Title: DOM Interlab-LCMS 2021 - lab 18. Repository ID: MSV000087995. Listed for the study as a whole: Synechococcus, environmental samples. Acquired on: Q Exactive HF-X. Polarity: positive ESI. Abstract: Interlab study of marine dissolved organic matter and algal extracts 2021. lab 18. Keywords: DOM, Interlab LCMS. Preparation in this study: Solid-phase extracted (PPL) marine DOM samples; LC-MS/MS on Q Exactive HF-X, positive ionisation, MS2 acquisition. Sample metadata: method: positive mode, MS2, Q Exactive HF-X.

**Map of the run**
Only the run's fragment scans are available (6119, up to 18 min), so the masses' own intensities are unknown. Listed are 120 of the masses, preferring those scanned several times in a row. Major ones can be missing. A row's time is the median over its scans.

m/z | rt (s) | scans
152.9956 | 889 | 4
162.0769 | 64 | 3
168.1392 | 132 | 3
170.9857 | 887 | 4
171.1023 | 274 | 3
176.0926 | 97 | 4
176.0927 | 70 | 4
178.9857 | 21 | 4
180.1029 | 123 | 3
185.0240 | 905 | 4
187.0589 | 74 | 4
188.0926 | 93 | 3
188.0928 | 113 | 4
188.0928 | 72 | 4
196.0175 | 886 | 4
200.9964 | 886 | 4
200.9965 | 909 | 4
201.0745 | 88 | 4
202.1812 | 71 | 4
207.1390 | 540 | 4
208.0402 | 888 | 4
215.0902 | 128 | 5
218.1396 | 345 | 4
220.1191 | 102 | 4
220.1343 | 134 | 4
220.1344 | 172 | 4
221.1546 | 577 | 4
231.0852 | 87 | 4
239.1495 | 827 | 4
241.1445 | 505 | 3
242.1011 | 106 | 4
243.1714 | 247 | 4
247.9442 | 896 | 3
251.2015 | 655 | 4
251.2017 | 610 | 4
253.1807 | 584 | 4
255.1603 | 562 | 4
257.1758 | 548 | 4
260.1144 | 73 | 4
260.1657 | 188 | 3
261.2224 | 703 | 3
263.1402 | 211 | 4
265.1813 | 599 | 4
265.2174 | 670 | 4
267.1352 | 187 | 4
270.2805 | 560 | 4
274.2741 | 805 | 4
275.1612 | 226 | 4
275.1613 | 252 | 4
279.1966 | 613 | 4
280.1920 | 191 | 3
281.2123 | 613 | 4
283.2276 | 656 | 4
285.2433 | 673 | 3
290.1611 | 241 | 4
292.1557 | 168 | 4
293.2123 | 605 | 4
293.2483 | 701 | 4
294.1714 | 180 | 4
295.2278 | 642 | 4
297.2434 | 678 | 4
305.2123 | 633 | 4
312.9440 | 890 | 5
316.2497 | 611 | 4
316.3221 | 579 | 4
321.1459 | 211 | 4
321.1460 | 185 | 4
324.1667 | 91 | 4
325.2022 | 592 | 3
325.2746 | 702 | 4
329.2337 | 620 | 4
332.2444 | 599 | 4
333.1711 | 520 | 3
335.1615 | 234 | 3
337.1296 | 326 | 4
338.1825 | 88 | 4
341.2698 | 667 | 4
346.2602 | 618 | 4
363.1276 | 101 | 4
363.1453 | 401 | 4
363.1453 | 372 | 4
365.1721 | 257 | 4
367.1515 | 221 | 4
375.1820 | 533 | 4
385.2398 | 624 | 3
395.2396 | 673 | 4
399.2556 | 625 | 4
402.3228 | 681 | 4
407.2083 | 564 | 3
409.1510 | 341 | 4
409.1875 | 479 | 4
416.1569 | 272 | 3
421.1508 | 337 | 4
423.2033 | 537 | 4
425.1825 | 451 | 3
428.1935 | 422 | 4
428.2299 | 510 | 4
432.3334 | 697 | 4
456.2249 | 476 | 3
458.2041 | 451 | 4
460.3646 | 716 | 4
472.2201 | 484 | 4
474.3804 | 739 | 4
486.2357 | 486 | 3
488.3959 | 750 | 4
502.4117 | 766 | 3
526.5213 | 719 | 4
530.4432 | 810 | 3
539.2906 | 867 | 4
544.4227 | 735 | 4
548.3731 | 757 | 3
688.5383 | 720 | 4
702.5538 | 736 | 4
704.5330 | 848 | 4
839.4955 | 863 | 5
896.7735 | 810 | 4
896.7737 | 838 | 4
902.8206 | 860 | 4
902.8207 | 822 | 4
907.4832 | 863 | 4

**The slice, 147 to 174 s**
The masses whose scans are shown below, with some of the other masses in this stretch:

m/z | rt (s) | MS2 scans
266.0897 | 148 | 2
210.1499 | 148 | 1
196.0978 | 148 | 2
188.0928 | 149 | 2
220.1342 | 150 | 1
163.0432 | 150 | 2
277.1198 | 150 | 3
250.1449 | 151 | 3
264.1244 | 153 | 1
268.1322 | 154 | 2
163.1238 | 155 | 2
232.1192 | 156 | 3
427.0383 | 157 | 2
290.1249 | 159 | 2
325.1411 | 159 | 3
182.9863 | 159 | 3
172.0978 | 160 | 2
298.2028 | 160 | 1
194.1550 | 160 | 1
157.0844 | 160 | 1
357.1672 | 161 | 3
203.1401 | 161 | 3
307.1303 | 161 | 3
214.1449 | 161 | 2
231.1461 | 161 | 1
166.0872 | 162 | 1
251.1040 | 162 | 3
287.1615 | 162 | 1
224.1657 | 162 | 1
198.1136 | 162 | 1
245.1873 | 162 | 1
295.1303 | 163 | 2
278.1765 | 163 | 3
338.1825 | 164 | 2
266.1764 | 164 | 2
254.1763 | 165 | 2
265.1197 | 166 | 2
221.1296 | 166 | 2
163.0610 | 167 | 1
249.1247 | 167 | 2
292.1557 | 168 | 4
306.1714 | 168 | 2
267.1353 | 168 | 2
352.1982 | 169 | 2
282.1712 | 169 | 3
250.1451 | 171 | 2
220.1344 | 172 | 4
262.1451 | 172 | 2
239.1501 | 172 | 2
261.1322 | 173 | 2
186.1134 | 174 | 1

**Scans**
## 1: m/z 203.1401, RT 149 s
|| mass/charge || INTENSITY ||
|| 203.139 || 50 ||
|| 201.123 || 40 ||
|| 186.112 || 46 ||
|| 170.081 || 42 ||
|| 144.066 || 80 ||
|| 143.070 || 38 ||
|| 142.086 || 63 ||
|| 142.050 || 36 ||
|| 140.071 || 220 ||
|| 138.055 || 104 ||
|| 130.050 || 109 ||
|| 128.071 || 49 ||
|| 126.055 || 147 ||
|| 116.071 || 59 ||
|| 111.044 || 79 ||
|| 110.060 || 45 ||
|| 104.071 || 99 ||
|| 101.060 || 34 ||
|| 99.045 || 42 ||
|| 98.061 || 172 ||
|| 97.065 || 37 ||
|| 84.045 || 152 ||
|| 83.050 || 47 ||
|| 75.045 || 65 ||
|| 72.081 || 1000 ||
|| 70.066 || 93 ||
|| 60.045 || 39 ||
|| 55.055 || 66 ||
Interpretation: Composition C9H19N2O3+; not identified further. Likely class: Carboxylic acids and derivatives.
Fragment ions:
- 55.055 = C4H7+ loss of C5H12N2O3
- 70.066 = C4H8N+ loss of C5H11NO3
- 72.081 = C4H10N+ loss of C5H9NO3
- 75.045 = C3H7O2+ loss of C6H12N2O
- 83.050 = C5H7O+ loss of C4H12N2O2
- 84.045 = C4H6NO+ loss of C5H13NO2
- 98.061 = C5H8NO+ loss of C4H11NO2
- 99.045 = C5H7O2+ loss of C4H12N2O
- 104.071 = C4H10NO2+ loss of C5H9NO
- 110.060 = C6H8NO+
- 111.044 = C6H7O2+
- 116.071 = C5H10NO2+ loss of C4H9NO
- 126.055 = C6H8NO2+
- 128.071 = C6H10NO2+ loss of C3H9NO
- 130.050 = C5H8NO3+ loss of C4H11N
- 140.071 = C7H10NO2+
- 142.086 = C7H12NO2+ loss of C2H7NO
- 144.066 = C6H10NO3+ loss of C3H9N
- 186.112 = C9H16NO3+ loss of NH3
- 203.139 = C9H19N2O3+ (precursor)

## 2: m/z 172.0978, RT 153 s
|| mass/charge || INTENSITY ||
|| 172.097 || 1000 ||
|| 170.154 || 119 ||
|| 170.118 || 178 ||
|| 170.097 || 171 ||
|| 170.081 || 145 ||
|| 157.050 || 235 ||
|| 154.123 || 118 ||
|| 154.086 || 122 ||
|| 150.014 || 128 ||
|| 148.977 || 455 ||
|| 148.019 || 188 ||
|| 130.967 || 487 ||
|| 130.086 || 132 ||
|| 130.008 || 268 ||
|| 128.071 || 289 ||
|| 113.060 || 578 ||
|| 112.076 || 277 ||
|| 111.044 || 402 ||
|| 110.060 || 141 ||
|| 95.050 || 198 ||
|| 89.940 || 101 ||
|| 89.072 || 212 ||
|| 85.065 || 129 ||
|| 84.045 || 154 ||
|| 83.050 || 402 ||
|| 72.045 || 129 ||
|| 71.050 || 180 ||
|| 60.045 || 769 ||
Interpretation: Ion C8H14NO3+, likely [M+H]+ of C8H13NO3; structure open.
Fragment ions:
- 60.045 = C2H6NO+ loss of C6H8O2
- 71.050 = C4H7O+ loss of C4H7NO2
- 72.045 = C3H6NO+ loss of C5H8O2
- 83.050 = C5H7O+ loss of C3H7NO2
- 84.045 = C4H6NO+ loss of C4H8O2
- 85.065 = C5H9O+ loss of C3H5NO2
- 95.050 = C6H7O+ loss of C2H7NO2
- 110.060 = C6H8NO+ loss of C2H6O2
- 111.044 = C6H7O2+ loss of C2H7NO
- 112.076 = C6H10NO+ loss of C2H4O2
- 113.060 = C6H9O2+ loss of C2H5NO
- 128.071 = C6H10NO2+ loss of C2H4O
- 130.086 = C6H12NO2+ loss of C2H2O
- 154.086 = C8H12NO2+ loss of H2O
- 172.097 = C8H14NO3+ (precursor)

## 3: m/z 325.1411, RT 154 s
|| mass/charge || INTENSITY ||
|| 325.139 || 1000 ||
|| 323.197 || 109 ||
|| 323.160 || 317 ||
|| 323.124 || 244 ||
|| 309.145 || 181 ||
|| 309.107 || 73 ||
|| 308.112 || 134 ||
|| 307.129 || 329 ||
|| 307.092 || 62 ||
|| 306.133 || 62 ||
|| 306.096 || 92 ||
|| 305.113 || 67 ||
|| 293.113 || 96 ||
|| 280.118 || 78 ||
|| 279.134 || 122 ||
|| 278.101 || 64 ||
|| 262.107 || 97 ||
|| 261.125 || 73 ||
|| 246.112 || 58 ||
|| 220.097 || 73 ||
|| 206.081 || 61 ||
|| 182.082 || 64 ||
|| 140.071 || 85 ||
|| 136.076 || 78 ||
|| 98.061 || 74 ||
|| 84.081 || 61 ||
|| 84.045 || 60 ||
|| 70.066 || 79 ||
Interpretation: Composition C15H21N2O6+; not identified further.
Fragment ions:
- 70.066 = C4H8N+
- 84.045 = C4H6NO+
- 84.081 = C5H10N+
- 98.061 = C5H8NO+
- 136.076 = C8H10NO+ loss of C7H11NO5
- 140.071 = C7H10NO2+ loss of C8H11NO4
- 182.082 = C9H12NO3+ loss of C6H9NO3
- 206.081 = C11H12NO3+ loss of C4H9NO3
- 220.097 = C12H14NO3+ loss of C3H7NO3
- 246.112 = C14H16NO3+ loss of CH5NO3
- 261.125 = C14H17N2O3+ loss of CH2O2 + H2O
- 262.107 = C14H16NO4+ loss of CH5NO2
- 279.134 = C14H19N2O4+ loss of CH2O2
- 280.118 = C14H18NO5+ loss of CH3NO
- 293.113 = C14H17N2O5+ loss of CH4O
- 307.129 = C15H19N2O5+ loss of H2O
- 325.139 = C15H21N2O6+ (precursor)

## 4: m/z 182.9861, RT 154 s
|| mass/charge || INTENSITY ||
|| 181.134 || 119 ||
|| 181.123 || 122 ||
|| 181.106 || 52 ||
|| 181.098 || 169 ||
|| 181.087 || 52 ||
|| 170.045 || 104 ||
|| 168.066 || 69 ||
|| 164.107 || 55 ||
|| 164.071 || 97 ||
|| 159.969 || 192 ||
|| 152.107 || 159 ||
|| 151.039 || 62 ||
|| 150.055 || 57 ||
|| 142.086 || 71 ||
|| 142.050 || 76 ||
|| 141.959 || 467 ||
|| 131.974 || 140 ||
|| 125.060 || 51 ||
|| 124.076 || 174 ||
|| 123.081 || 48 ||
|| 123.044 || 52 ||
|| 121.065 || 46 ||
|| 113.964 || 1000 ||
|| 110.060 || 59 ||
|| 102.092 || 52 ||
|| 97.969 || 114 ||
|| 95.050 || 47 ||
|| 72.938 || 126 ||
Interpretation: Reads as inorganic or metal-containing ion. A better scan would help confirm this.

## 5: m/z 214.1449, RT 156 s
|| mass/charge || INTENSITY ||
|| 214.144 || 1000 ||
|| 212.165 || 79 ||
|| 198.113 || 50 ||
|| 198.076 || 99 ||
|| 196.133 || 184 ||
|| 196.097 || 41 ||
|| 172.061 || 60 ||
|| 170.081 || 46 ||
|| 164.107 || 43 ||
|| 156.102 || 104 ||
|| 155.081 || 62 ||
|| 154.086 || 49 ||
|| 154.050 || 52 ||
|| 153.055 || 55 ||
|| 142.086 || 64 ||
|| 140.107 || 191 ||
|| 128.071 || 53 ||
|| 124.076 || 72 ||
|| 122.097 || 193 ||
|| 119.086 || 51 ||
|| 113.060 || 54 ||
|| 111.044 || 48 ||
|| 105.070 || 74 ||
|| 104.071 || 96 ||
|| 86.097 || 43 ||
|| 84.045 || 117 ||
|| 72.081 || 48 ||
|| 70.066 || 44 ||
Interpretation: Composition C11H20NO3+; not identified further.
Fragment ions:
- 70.066 = C4H8N+ loss of C7H12O3
- 72.081 = C4H10N+ loss of C7H10O3
- 84.045 = C4H6NO+ loss of C7H14O2
- 86.097 = C5H12N+ loss of C6H8O3
- 104.071 = C4H10NO2+ loss of C7H10O
- 105.070 = C8H9+
- 111.044 = C6H7O2+ loss of C5H13NO
- 113.060 = C6H9O2+ loss of C5H11NO
- 119.086 = C9H11+
- 122.097 = C8H12N+ loss of C3H8O3
- 124.076 = C7H10NO+ loss of C4H10O2
- 128.071 = C6H10NO2+ loss of C5H10O
- 140.107 = C8H14NO+ loss of C3H6O2
- 142.086 = C7H12NO2+ loss of C4H8O
- 154.086 = C8H12NO2+ loss of C3H8O
- 156.102 = C8H14NO2+ loss of C3H6O
- 164.107 = C10H14NO+
- 170.081 = C8H12NO3+ loss of C3H8
- 196.133 = C11H18NO2+ loss of H2O
- 198.113 = C10H16NO3+ loss of CH4
- 214.144 = C11H20NO3+ (precursor)

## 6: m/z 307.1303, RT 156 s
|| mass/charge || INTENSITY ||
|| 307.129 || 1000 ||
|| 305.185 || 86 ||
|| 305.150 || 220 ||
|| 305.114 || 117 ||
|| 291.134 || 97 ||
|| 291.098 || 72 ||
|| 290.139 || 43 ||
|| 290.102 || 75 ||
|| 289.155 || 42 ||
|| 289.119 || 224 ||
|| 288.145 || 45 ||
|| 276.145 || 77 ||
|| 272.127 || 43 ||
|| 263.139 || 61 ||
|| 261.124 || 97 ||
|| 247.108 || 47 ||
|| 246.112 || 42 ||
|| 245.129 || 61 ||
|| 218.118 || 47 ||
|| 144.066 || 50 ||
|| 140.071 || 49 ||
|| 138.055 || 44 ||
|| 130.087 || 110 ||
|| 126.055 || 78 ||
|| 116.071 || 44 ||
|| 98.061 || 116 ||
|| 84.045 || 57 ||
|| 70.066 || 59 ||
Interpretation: Composition C15H19N2O5+; not identified further.
Fragment ions:
- 70.066 = C4H8N+
- 84.045 = C4H6NO+
- 98.061 = C5H8NO+
- 116.071 = C5H10NO2+ loss of C10H9NO3
- 126.055 = C6H8NO2+ loss of C9H11NO3
- 130.087 = C6H12NO2+ loss of C9H7NO3
- 138.055 = C7H8NO2+ loss of C8H11NO3
- 140.071 = C7H10NO2+ loss of C8H9NO3
- 144.066 = C6H10NO3+ loss of C9H9NO2
- 218.118 = C13H16NO2+ loss of C2H3NO3
- 245.129 = C14H17N2O2+ loss of CH2O3
- 246.112 = C14H16NO3+ loss of CH3NO2
- 247.108 = C13H15N2O3+ loss of C2H4O2
- 261.124 = C14H17N2O3+ loss of CH2O2
- 263.139 = C14H19N2O3+ loss of CO2
- 289.119 = C15H17N2O4+ loss of H2O
- 290.102 = C15H16NO5+ loss of NH3
- 291.098 = C14H15N2O5+ loss of CH4
- 307.129 = C15H19N2O5+ (precursor)

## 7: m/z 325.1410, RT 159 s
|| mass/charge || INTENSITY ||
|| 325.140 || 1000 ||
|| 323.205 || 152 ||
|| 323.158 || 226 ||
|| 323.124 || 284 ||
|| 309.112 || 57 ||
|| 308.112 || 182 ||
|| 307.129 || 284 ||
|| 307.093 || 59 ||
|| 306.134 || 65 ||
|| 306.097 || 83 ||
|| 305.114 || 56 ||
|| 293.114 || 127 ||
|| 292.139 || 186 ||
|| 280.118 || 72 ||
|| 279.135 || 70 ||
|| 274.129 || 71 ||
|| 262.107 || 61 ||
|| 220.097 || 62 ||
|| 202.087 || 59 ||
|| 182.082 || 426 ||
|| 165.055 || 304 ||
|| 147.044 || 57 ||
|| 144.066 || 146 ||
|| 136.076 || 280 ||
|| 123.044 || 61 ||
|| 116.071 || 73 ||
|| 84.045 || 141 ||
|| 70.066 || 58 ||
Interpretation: Ion C15H21N2O6+, likely [M+H]+ of C15H20N2O6; structure open. Likely class: Carboxylic acids and derivatives.
Fragment ions:
- 70.066 = C4H8N+
- 84.045 = C4H6NO+
- 116.071 = C5H10NO2+
- 123.044 = C7H7O2+
- 136.076 = C8H10NO+ loss of C7H11NO5
- 144.066 = C6H10NO3+ loss of C9H11NO3
- 147.044 = C9H7O2+ loss of C6H14N2O4
- 165.055 = C9H9O3+ loss of C6H12N2O3
- 182.082 = C9H12NO3+ loss of C6H9NO3
- 202.087 = C12H12NO2+ loss of C3H9NO4
- 220.097 = C12H14NO3+ loss of C3H7NO3
- 262.107 = C14H16NO4+ loss of CH5NO2
- 279.135 = C14H19N2O4+ loss of CH2O2
- 280.118 = C14H18NO5+ loss of CH3NO
- 293.114 = C14H17N2O5+ loss of CH4O
- 307.129 = C15H19N2O5+ loss of H2O
- 308.112 = C15H18NO6+ loss of NH3
- 325.140 = C15H21N2O6+ (precursor)

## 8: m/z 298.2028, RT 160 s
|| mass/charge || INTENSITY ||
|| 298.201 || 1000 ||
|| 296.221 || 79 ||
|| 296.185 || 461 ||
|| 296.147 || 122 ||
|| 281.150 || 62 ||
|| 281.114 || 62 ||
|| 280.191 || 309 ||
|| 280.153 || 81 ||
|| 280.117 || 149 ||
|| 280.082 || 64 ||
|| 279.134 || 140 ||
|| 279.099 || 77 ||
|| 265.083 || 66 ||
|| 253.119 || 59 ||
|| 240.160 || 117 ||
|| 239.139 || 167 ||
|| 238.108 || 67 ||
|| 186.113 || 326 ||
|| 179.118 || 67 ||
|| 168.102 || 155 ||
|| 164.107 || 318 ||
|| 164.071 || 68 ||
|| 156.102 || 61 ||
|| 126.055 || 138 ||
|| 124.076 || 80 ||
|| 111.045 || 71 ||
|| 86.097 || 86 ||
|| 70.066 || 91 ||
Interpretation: Ion C16H28NO4+, likely [M+H]+ of C16H27NO4; structure open.

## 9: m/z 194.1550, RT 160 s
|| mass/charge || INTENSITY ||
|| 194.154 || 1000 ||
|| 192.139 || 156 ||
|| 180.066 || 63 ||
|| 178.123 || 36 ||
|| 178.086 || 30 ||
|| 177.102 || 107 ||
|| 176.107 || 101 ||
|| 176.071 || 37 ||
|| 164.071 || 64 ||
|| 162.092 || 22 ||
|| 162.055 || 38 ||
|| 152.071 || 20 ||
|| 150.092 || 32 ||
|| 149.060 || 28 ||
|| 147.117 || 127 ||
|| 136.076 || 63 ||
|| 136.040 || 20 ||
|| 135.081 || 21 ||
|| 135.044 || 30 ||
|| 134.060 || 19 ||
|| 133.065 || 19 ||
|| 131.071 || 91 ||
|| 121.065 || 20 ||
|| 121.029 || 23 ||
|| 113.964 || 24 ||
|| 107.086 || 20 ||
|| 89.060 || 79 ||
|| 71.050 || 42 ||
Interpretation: Tentative composition C12H20NO+. The call may need more than this one scan.

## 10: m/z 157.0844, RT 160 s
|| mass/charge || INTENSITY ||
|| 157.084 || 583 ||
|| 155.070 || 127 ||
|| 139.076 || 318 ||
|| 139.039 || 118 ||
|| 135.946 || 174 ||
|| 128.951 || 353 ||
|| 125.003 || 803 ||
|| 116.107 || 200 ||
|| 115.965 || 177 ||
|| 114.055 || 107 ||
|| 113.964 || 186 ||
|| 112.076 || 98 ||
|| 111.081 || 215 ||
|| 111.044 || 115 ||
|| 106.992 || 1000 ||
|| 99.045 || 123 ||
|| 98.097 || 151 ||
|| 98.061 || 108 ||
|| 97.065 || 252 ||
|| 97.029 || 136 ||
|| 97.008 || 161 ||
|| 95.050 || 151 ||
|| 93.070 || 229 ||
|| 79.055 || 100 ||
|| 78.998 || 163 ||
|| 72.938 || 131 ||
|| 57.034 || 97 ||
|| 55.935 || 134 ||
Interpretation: Small ions: 114.055 C5H8NO2+, 112.076 C6H10NO+, 111.081 C7H11O+, 111.044 C6H7O2+, 99.045 C5H7O2+, 98.061 C5H8NO+, 97.029 C5H5O2+.

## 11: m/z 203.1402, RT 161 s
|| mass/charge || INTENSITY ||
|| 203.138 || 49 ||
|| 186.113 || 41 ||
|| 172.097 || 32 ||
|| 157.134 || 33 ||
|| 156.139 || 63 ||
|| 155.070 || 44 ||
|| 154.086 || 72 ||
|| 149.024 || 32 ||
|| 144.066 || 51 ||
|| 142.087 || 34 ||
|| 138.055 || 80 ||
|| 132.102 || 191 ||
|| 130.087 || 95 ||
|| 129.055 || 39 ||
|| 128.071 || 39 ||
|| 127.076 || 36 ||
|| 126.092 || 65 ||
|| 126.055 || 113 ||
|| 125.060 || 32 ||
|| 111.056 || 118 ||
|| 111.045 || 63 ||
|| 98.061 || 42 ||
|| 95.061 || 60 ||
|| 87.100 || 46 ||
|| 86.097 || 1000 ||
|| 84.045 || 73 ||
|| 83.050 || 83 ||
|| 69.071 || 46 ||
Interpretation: Ion C9H19N2O3+, likely [M+H]+ of C9H18N2O3; structure open. Likely class: Carboxylic acids and derivatives.
Fragment ions:
- 69.071 = C5H9+ loss of C4H10N2O3
- 83.050 = C5H7O+ loss of C4H12N2O2
- 84.045 = C4H6NO+ loss of C5H13NO2
- 86.097 = C5H12N+ loss of C4H7NO3
- 95.061 = C5H7N2+
- 98.061 = C5H8NO+ loss of C4H11NO2
- 111.045 = C6H7O2+
- 111.056 = C5H7N2O+
- 126.055 = C6H8NO2+
- 126.092 = C7H12NO+ loss of C2H7NO2
- 130.087 = C6H12NO2+ loss of C3H7NO
- 132.102 = C6H14NO2+ loss of C3H5NO
- 144.066 = C6H10NO3+ loss of C3H9N
- 154.086 = C8H12NO2+
- 186.113 = C9H16NO3+ loss of NH3
- 203.138 = C9H19N2O3+ (precursor)

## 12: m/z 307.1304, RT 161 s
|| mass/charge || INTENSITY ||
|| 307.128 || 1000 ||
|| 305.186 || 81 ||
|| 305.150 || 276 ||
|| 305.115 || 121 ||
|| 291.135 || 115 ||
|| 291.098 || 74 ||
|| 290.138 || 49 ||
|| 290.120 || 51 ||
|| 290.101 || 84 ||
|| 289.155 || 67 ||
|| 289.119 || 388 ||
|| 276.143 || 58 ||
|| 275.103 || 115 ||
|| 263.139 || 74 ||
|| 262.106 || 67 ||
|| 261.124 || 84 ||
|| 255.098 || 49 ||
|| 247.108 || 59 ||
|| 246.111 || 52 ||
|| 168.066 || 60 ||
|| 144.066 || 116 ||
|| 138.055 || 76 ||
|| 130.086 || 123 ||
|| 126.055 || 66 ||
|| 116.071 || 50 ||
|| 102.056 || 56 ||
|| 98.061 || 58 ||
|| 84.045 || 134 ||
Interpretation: Composition C15H19N2O5+; not identified further.
Fragment ions:
- 84.045 = C4H6NO+
- 98.061 = C5H8NO+
- 102.056 = C4H8NO2+
- 116.071 = C5H10NO2+ loss of C10H9NO3
- 126.055 = C6H8NO2+ loss of C9H11NO3
- 130.086 = C6H12NO2+ loss of C9H7NO3
- 138.055 = C7H8NO2+ loss of C8H11NO3
- 144.066 = C6H10NO3+ loss of C9H9NO2
- 168.066 = C8H10NO3+ loss of C7H9NO2
- 247.108 = C13H15N2O3+ loss of C2H4O2
- 255.098 = C11H15N2O5+ loss of C4H4
- 261.124 = C14H17N2O3+ loss of CH2O2
- 263.139 = C14H19N2O3+ loss of CO2
- 275.103 = C14H15N2O4+ loss of CH4O
- 289.119 = C15H17N2O4+ loss of H2O
- 291.098 = C14H15N2O5+ loss of CH4
- 307.128 = C15H19N2O5+ (precursor)

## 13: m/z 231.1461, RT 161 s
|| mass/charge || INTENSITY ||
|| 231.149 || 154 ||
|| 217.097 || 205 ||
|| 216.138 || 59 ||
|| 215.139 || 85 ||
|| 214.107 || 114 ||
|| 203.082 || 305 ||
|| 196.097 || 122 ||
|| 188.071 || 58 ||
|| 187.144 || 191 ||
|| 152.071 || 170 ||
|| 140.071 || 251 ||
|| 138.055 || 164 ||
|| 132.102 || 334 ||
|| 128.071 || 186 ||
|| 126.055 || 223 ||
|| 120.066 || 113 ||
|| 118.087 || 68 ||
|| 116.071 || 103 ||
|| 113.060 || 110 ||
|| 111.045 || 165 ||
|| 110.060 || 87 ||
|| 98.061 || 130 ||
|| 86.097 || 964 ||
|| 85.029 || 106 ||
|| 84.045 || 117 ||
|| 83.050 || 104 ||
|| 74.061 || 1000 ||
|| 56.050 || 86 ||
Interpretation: Tentative composition C9H19N4O3+.
Fragment ions:
- 56.050 = C3H6N+ loss of C6H13N3O3
- 74.061 = C3H8NO+ loss of C6H11N3O2
- 83.050 = C5H7O+ loss of C4H12N4O2
- 84.045 = C4H6NO+ loss of C5H13N3O2
- 85.029 = C4H5O2+ loss of C5H14N4O
- 86.097 = C5H12N+ loss of C4H7N3O3
- 98.061 = C5H8NO+ loss of C4H11N3O2
- 110.060 = C6H8NO+ loss of C3H11N3O2
- 111.045 = C6H7O2+ loss of C3H12N4O
- 113.060 = C6H9O2+ loss of C3H10N4O
- 116.071 = C5H10NO2+ loss of C4H9N3O
- 118.087 = C5H12NO2+ loss of C4H7N3O
- 120.066 = C4H10NO3+ loss of C5H9N3
- 126.055 = C6H8NO2+ loss of C3H11N3O
- 128.071 = C6H10NO2+ loss of C3H9N3O
- 132.102 = C6H14NO2+ loss of C3H5N3O
- 138.055 = C7H8NO2+
- 140.071 = C7H10NO2+ loss of C2H9N3O
- 152.071 = C8H10NO2+

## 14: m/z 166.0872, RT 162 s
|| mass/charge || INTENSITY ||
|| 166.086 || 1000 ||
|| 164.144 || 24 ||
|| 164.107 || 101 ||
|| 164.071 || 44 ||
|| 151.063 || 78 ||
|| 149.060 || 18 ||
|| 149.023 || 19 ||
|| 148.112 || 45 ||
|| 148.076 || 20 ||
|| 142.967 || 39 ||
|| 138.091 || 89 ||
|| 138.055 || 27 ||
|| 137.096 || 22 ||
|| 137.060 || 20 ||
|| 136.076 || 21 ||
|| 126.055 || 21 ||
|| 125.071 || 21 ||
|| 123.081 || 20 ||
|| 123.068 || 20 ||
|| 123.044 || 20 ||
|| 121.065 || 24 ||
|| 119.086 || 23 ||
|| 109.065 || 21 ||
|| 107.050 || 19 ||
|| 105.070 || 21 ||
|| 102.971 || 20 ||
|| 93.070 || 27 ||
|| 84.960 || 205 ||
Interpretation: Ion C9H12NO2+, likely [M+H]+ of C9H11NO2; structure open.

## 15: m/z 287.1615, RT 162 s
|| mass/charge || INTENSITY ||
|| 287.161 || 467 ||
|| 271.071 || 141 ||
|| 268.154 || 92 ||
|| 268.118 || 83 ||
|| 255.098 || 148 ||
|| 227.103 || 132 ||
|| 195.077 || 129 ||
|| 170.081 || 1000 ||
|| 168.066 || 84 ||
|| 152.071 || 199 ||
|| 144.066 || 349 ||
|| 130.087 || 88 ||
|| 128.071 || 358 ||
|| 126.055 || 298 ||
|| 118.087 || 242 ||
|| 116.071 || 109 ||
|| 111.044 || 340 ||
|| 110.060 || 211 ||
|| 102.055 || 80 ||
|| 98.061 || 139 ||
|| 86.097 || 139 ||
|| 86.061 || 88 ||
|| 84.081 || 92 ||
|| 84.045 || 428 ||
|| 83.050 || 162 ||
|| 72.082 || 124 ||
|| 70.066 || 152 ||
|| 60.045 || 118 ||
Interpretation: Composition C13H23N2O5+; not identified further.
Fragment ions:
- 60.045 = C2H6NO+
- 70.066 = C4H8N+
- 72.082 = C4H10N+
- 83.050 = C5H7O+
- 84.045 = C4H6NO+
- 84.081 = C5H10N+
- 86.061 = C4H8NO+
- 86.097 = C5H12N+
- 98.061 = C5H8NO+ loss of C8H15NO4
- 102.055 = C4H8NO2+ loss of C9H15NO3
- 110.060 = C6H8NO+ loss of C7H15NO4
- 111.044 = C6H7O2+ loss of C7H16N2O3
- 116.071 = C5H10NO2+ loss of C8H13NO3
- 118.087 = C5H12NO2+ loss of C8H11NO3
- 126.055 = C6H8NO2+ loss of C7H15NO3
- 128.071 = C6H10NO2+ loss of C7H13NO3
- 130.087 = C6H12NO2+ loss of C7H11NO3
- 144.066 = C6H10NO3+ loss of C7H13NO2
- 152.071 = C8H10NO2+ loss of C5H13NO3
- 168.066 = C8H10NO3+ loss of C5H13NO2
- 170.081 = C8H12NO3+ loss of C5H11NO2
- 227.103 = C10H15N2O4+ loss of C3H8O
- 287.161 = C13H23N2O5+ (precursor)

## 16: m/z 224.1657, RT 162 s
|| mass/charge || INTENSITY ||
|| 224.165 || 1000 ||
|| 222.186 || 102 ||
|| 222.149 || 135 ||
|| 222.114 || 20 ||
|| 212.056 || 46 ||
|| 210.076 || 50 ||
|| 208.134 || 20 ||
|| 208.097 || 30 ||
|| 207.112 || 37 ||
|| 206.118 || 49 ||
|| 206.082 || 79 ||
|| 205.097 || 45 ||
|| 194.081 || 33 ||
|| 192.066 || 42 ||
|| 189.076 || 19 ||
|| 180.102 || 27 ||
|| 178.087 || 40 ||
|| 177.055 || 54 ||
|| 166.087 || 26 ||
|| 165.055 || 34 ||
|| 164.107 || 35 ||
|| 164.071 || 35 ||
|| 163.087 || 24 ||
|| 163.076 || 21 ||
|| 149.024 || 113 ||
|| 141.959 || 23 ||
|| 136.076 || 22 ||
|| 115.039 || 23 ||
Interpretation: Ion C13H22NO2+, likely [M+H]+ of C13H21NO2; structure open.

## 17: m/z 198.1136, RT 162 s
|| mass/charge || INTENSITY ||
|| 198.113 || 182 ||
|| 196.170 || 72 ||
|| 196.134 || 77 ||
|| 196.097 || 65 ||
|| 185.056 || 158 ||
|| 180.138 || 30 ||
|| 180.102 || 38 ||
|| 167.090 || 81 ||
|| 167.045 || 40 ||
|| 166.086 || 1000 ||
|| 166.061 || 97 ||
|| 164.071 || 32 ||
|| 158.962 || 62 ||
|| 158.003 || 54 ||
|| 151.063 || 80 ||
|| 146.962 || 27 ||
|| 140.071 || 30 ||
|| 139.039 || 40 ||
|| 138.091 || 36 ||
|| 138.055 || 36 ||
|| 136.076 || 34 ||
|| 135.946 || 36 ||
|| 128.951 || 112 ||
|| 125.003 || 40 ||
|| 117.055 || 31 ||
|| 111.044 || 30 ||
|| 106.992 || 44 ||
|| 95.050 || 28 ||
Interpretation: Ion C10H16NO3+, likely [M+H]+ of C10H15NO3; structure open.
Fragment ions:
- 166.086 = C9H12NO2+ loss of CH4O
- 198.113 = C10H16NO3+ (precursor)

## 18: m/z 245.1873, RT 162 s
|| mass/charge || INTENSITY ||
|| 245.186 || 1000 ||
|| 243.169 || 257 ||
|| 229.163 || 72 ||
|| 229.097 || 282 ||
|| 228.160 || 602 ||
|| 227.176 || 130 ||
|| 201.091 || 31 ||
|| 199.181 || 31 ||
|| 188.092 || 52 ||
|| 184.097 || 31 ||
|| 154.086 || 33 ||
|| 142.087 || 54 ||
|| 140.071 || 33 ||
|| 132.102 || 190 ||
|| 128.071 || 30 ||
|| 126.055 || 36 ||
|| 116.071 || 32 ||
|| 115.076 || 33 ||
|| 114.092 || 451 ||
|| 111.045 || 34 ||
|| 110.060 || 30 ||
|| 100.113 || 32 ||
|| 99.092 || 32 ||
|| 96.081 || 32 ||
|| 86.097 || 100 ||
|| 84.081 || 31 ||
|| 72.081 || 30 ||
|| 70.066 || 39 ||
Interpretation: Ion C12H25N2O3+, likely [M+H]+ of C12H24N2O3; structure open.
Possible structures for C12H24N2O3 [M+H]+ (probability):
- N-(6-aminohexanoyl)-6-aminohexanoic acid, NCCCCCC(=O)NCCCCCC(=O)O: 0.10
- not listed: 0.90
Fragment ions:
- 70.066 = C4H8N+ loss of C8H17NO3
- 72.081 = C4H10N+ loss of C8H15NO3
- 84.081 = C5H10N+ loss of C7H15NO3
- 86.097 = C5H12N+ loss of C7H13NO3
- 96.081 = C6H10N+ loss of C6H15NO3
- 99.092 = C5H11N2+ loss of C7H14O3
- 100.113 = C6H14N+ loss of C6H11NO3
- 110.060 = C6H8NO+
- 111.045 = C6H7O2+
- 114.092 = C6H12NO+ loss of C6H13NO2
- 115.076 = C6H11O2+ loss of C6H14N2O
- 116.071 = C5H10NO2+ loss of C7H15NO
- 126.055 = C6H8NO2+
- 128.071 = C6H10NO2+ loss of C6H15NO
- 132.102 = C6H14NO2+ loss of C6H11NO
- 142.087 = C7H12NO2+ loss of C5H13NO
- 199.181 = C11H23N2O+ loss of CH2O2
- 227.176 = C12H23N2O2+ loss of H2O
- 228.160 = C12H22NO3+ loss of NH3
- 245.186 = C12H25N2O3+ (precursor)

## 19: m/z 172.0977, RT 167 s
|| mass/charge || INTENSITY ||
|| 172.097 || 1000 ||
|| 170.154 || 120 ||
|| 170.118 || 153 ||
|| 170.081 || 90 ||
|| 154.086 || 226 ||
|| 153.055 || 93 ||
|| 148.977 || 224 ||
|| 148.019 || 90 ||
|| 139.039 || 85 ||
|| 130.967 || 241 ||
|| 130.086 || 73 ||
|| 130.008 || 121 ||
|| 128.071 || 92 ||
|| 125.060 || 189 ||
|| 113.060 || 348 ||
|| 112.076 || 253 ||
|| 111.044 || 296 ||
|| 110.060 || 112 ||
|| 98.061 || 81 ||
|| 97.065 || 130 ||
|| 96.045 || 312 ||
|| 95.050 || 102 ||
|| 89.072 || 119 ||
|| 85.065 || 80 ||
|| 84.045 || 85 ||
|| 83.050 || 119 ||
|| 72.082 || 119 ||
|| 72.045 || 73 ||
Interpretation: Tentative composition C8H14NO3+.
Fragment ions:
- 72.045 = C3H6NO+ loss of C5H8O2
- 72.082 = C4H10N+ loss of C4H4O3
- 83.050 = C5H7O+ loss of C3H7NO2
- 84.045 = C4H6NO+ loss of C4H8O2
- 85.065 = C5H9O+ loss of C3H5NO2
- 95.050 = C6H7O+ loss of C2H7NO2
- 96.045 = C5H6NO+ loss of C3H8O2
- 97.065 = C6H9O+ loss of C2H5NO2
- 98.061 = C5H8NO+ loss of C3H6O2
- 110.060 = C6H8NO+ loss of C2H6O2
- 111.044 = C6H7O2+ loss of C2H7NO
- 112.076 = C6H10NO+ loss of C2H4O2
- 113.060 = C6H9O2+ loss of C2H5NO
- 125.060 = C7H9O2+ loss of CH5NO
- 128.071 = C6H10NO2+ loss of C2H4O
- 130.086 = C6H12NO2+ loss of C2H2O
- 154.086 = C8H12NO2+ loss of H2O
- 172.097 = C8H14NO3+ (precursor)

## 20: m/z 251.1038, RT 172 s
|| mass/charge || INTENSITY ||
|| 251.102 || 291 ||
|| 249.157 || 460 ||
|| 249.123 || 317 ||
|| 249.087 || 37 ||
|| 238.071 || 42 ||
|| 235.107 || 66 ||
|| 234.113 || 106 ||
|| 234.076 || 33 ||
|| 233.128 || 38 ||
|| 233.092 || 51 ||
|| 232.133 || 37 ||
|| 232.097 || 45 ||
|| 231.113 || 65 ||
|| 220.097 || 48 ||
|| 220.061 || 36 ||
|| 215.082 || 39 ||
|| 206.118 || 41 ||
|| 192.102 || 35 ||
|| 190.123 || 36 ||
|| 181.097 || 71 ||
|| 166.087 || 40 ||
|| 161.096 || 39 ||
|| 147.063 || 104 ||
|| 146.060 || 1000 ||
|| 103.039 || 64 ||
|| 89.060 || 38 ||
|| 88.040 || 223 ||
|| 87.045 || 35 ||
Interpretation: Tentative composition C12H15N2O4+.
Fragment ions:
- 88.040 = C3H6NO2+ loss of C9H9NO2
- 103.039 = C4H7O3+ loss of C8H8N2O
- 146.060 = C9H8NO+ loss of C3H7NO3
- 181.097 = C9H13N2O2+ loss of C3H2O2
- 233.092 = C12H13N2O3+ loss of H2O
- 251.102 = C12H15N2O4+ (precursor)

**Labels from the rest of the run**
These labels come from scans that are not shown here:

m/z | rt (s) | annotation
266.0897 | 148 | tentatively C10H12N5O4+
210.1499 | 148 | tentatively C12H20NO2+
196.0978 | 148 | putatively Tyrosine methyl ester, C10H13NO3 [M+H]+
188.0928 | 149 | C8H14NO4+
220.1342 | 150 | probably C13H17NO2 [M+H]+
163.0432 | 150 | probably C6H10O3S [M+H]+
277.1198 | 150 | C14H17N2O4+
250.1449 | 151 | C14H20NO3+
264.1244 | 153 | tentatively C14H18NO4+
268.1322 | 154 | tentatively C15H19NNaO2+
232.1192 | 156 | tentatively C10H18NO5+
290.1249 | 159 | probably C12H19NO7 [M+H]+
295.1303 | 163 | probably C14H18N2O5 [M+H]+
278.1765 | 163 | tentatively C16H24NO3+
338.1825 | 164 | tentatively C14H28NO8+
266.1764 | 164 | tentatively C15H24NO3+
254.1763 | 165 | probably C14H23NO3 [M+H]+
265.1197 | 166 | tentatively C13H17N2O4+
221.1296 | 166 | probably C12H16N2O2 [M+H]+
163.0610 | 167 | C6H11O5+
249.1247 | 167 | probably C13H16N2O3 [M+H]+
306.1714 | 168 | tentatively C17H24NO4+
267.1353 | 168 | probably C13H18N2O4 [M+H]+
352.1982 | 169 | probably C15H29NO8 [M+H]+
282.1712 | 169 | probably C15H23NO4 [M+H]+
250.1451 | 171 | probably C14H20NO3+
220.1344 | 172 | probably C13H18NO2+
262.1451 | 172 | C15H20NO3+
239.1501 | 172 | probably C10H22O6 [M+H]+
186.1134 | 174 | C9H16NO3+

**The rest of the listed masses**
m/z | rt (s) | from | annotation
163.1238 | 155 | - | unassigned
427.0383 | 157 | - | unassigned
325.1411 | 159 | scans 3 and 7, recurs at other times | probably C15H20N2O6 [M+H]+ (perhaps background, or a peak's tail)
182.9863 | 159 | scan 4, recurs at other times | probably an inorganic or metal-containing ion (perhaps background, or a peak's tail)
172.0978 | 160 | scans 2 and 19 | probably C8H13NO3 [M+H]+
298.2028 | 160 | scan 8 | probably C16H27NO4 [M+H]+
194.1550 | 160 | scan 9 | tentatively C12H20NO+
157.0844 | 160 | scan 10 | unassigned
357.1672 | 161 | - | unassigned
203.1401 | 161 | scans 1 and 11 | probably C9H18N2O3 [M+H]+
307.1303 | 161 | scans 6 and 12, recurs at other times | C15H19N2O5+ (perhaps background, or a peak's tail)
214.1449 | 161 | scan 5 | C11H20NO3+
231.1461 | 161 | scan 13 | tentatively C9H19N4O3+
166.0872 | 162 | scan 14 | probably C9H11NO2 [M+H]+
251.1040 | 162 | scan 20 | tentatively C12H15N2O4+
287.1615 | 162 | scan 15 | C13H23N2O5+
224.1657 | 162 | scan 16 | probably C13H21NO2 [M+H]+
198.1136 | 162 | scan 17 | probably C10H15NO3 [M+H]+
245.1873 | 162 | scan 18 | probably C12H24N2O3 [M+H]+
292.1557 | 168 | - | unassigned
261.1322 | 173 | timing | probably [M+Na]+ of the molecule that gives 239.1501 (C10H22O6)

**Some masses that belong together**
- At 172 s, 2 masses probably come from one molecule, C10H22O6: 239.1501 [M+H]+ and 261.1322 [M+Na]+.